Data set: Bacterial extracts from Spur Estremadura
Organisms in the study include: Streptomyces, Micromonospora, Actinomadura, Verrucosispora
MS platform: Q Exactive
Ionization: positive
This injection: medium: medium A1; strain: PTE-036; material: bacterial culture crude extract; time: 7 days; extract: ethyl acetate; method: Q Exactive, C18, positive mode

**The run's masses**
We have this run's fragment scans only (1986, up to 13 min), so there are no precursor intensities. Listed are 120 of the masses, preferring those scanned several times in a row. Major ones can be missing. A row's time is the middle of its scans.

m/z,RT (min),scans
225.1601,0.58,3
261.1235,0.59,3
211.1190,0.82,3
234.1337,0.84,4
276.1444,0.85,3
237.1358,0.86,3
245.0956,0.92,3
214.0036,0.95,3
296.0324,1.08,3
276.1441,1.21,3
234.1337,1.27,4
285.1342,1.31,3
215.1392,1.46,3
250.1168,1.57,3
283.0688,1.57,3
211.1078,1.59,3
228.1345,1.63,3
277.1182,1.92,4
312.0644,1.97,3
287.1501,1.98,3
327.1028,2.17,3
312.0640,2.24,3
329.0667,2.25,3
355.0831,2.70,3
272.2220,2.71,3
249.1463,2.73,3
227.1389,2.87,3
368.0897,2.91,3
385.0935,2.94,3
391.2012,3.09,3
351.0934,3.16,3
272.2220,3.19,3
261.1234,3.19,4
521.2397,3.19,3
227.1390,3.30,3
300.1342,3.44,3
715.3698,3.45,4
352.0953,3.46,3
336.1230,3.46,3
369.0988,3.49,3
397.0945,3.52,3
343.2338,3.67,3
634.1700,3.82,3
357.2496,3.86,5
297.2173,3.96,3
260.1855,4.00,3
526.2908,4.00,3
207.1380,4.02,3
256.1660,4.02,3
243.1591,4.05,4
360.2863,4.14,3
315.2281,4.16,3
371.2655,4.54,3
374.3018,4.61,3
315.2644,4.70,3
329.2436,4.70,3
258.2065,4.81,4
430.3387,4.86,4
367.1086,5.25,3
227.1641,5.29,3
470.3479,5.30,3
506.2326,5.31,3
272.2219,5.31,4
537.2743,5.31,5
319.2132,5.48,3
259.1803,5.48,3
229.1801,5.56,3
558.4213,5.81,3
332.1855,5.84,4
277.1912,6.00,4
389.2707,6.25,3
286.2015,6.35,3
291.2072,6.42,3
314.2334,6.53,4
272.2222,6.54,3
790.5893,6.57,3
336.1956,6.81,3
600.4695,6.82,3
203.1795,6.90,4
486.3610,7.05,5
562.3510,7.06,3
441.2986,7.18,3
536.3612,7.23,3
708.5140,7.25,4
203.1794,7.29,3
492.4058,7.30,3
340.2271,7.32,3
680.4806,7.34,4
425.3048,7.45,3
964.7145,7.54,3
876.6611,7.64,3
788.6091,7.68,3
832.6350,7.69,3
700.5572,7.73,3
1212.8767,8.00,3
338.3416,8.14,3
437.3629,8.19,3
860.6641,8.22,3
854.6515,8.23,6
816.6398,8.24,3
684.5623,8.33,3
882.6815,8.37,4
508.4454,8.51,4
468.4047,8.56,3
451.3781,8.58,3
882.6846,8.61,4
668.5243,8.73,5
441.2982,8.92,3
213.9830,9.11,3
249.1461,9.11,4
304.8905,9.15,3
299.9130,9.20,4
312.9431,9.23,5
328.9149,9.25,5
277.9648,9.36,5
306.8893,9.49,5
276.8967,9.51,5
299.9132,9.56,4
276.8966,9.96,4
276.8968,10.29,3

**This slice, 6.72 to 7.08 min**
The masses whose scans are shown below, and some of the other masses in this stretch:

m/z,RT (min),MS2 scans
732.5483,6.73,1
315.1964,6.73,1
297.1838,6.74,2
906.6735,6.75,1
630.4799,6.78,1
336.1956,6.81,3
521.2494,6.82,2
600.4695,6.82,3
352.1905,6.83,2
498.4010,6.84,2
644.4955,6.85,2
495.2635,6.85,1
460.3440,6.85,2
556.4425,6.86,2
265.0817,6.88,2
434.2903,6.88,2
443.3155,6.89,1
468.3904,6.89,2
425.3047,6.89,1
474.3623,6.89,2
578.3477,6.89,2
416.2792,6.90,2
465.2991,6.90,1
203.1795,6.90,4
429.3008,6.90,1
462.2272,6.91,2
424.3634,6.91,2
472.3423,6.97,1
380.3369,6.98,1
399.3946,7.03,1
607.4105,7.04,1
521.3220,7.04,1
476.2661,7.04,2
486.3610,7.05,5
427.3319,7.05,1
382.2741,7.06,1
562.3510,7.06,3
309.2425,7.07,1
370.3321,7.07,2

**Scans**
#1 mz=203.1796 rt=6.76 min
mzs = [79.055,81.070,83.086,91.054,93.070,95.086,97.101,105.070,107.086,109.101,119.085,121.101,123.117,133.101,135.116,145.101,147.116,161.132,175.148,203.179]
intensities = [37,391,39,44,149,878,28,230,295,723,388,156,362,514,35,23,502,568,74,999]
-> Ion formula C15H23+; adduct and structure open.

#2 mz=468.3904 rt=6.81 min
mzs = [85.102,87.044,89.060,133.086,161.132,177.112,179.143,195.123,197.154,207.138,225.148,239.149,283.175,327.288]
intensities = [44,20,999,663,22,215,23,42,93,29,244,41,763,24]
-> C24H54NO7+; most likely C24H50O7 as [M+NH4]+. No structure assigned. Likely class: Organooxygen compounds.
Structure candidates for C24H50O7 [M+NH4]+, most likely first: 0.38 Hexaethylene glycol monododecyl ether, CCCCCCCCCCCCOCCOCCOCCOCCOCCOCCO; 0.05 CCCCCCCCCCC(C)OCCOCCOCCOCCOCCOCCO (in silico); 0.57 none of these

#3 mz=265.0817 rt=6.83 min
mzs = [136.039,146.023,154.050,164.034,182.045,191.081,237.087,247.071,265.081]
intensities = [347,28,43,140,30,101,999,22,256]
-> Ion formula C12H13N2O5+; adduct and structure open. Possibly formed in the source.

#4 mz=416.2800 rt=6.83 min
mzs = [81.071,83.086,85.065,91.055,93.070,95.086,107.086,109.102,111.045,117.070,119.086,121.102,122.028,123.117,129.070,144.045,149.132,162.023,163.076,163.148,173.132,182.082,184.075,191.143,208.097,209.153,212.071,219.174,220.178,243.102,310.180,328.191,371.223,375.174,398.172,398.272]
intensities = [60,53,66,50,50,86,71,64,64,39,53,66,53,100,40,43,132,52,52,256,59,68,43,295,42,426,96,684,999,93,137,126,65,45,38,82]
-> Tentative composition C25H38NO4+. A better scan would help confirm this.

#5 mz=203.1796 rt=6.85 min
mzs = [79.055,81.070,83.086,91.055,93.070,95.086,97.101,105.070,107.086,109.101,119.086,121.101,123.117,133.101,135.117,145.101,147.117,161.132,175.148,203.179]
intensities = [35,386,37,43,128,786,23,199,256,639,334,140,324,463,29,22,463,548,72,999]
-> Ion formula C15H23+; adduct and structure open.

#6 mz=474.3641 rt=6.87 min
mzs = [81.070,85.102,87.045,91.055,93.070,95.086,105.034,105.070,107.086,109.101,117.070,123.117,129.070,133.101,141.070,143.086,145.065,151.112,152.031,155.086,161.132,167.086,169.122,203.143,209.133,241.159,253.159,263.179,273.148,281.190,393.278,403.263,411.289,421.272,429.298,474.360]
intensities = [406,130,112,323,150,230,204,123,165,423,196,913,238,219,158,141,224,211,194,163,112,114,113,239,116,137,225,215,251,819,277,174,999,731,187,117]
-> By mass alone: 129.070 C10H9+, 123.117 C9H15+, 109.101 C8H13+, 91.055 C7H7+, 81.070 C6H9+.

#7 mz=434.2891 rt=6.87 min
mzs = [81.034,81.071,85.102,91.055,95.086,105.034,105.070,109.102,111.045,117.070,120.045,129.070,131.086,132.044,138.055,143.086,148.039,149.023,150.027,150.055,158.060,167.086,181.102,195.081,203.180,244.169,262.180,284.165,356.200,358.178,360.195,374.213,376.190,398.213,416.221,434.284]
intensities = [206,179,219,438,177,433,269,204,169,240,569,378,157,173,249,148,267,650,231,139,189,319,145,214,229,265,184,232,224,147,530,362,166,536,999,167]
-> Tentative composition C25H40NO5+.

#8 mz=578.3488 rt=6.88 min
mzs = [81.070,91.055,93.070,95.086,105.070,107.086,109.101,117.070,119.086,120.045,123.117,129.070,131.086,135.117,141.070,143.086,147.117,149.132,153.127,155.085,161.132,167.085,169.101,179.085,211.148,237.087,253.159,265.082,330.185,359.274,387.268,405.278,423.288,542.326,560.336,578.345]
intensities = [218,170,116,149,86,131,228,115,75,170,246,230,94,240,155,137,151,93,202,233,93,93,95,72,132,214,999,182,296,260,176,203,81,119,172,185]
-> By mass alone: 155.085 C12H11+, 135.117 C10H15+, 129.070 C10H9+, 123.117 C9H15+, 109.101 C8H13+. Formula candidates: C35H48NO6+ 0.81.

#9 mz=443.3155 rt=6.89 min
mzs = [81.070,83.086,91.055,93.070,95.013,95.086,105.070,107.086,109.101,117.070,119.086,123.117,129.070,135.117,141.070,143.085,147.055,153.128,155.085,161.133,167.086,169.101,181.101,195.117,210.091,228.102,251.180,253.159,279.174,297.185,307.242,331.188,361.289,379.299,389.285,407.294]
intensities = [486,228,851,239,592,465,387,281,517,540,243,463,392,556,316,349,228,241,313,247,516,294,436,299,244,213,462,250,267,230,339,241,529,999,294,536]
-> Ion formula C28H43O4+; adduct and structure open.

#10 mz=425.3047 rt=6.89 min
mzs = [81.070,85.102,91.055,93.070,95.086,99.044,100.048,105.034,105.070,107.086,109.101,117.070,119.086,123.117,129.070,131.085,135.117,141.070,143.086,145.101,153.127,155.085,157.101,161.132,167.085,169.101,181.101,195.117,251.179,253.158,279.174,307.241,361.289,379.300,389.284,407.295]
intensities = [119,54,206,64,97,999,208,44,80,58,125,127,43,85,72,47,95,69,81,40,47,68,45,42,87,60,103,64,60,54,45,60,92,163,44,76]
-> Ion formula C28H41O3+; adduct and structure open.

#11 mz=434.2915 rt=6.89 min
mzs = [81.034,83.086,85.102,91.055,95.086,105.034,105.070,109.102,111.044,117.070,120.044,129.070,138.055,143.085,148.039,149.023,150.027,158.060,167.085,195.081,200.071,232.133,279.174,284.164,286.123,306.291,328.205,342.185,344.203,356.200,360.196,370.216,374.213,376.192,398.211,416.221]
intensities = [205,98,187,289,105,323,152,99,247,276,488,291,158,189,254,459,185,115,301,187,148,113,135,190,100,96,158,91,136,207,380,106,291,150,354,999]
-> Tentative composition C25H40NO5+.

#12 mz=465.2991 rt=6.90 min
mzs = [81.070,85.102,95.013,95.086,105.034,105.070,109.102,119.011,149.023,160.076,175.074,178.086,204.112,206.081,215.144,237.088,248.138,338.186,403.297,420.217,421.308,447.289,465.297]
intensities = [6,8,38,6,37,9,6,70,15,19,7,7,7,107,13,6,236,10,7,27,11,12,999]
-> Tentative composition C28H42NaO4+. Another ion of the same compound would help confirm this.

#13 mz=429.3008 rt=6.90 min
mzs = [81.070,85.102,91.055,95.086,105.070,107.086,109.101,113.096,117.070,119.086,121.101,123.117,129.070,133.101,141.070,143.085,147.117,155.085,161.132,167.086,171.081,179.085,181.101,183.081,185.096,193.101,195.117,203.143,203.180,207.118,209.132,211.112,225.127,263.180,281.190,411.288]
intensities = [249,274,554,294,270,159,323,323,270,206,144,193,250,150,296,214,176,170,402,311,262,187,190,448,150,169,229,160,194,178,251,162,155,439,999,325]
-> Tentative composition C27H41O4+.

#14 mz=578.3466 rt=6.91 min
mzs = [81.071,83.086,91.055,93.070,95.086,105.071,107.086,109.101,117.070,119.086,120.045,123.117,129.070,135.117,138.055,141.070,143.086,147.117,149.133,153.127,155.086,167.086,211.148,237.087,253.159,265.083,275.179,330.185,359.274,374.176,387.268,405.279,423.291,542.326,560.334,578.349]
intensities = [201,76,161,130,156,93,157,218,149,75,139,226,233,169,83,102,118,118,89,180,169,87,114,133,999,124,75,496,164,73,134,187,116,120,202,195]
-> Neutral losses: 2 H2O to 542.326. By mass alone: 153.127 C10H17O+, 129.070 C10H9+, 123.117 C9H15+, 109.101 C8H13+, 81.071 C6H9+. Formula candidates: C35H48NO6+ 0.83.

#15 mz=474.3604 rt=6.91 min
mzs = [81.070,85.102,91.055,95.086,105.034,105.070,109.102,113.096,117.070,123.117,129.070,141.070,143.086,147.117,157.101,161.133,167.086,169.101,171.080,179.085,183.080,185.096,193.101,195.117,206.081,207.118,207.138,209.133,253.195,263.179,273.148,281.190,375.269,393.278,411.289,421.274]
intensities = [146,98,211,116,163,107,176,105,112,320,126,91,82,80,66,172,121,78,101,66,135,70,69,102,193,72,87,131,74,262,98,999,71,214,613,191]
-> By mass alone: 161.133 C12H17+, 123.117 C9H15+, 109.102 C8H13+, 91.055 C7H7+, 81.070 C6H9+.

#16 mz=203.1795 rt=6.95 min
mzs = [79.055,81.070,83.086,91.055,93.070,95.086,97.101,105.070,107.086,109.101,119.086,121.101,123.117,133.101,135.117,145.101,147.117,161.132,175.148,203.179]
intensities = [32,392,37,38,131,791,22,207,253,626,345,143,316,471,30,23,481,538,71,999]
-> Ion formula C15H23+; adduct and structure open. Possibly formed in the source.

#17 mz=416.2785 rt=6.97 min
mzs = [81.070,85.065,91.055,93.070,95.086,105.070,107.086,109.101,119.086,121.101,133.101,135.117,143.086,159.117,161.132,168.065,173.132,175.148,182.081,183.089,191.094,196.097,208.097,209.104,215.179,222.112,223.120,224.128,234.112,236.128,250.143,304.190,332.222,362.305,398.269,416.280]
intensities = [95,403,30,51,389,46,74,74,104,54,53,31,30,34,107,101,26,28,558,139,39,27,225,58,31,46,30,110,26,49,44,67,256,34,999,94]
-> Level 3: C25H37NO4 | [M+H]+ | Piericidin-A1-CD or isomer | OC(C(C)=CC)C(C)C=C(C)C=CCC(C)=CCc1[nH]c(OC)c(OC)c(=O)c1C

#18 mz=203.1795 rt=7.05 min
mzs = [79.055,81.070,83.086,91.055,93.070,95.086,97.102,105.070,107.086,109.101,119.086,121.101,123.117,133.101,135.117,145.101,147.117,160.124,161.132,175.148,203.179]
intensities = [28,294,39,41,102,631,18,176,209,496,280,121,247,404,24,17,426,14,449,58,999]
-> Ion formula C15H23+; adduct and structure open.

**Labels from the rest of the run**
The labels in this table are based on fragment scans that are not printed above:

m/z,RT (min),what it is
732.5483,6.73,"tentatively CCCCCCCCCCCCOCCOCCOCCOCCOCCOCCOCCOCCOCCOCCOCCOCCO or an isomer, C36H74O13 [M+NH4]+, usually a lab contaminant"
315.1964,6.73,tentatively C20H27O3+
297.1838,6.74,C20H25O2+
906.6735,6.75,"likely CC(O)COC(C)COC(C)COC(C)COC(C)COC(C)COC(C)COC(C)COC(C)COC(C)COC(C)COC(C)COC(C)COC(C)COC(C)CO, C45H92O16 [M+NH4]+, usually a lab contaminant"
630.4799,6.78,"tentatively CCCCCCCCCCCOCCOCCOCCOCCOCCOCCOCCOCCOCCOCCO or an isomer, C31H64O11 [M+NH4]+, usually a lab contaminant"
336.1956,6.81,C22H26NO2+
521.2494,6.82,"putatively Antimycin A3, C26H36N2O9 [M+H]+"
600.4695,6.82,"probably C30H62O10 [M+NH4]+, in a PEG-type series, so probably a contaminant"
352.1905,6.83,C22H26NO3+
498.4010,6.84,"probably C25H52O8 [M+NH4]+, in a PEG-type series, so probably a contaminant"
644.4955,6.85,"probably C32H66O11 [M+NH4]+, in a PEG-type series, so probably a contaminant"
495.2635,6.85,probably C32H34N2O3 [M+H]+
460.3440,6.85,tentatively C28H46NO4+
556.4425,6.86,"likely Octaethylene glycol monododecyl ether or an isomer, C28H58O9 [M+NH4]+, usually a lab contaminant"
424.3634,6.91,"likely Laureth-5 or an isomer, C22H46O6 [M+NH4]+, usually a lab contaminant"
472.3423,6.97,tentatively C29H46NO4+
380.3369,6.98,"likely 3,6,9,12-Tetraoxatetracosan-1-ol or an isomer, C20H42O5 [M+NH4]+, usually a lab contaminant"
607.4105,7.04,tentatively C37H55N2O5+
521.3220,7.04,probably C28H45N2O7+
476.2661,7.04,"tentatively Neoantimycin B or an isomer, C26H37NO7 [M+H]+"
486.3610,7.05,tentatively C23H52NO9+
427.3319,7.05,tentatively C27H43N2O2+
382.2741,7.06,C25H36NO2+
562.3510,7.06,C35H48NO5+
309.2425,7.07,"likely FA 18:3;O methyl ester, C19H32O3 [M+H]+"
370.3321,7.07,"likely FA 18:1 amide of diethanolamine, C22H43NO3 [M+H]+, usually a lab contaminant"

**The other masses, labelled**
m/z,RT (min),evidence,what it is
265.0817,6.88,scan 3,C12H13N2O5+
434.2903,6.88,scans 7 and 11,tentatively C25H40NO5+
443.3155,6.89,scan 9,C28H43O4+
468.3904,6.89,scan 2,"probably C24H50O7 [M+NH4]+, in a PEG-type series, so probably a contaminant"
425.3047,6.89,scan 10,C28H41O3+
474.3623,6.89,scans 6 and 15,unassigned
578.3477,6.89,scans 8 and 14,unassigned
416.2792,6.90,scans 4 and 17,"tentatively Piericidin-A1-CD or an isomer, C25H37NO4 [M+H]+"
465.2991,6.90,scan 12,tentatively C28H42NaO4+
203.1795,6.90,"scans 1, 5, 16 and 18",C15H23+
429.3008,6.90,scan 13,tentatively C27H41O4+
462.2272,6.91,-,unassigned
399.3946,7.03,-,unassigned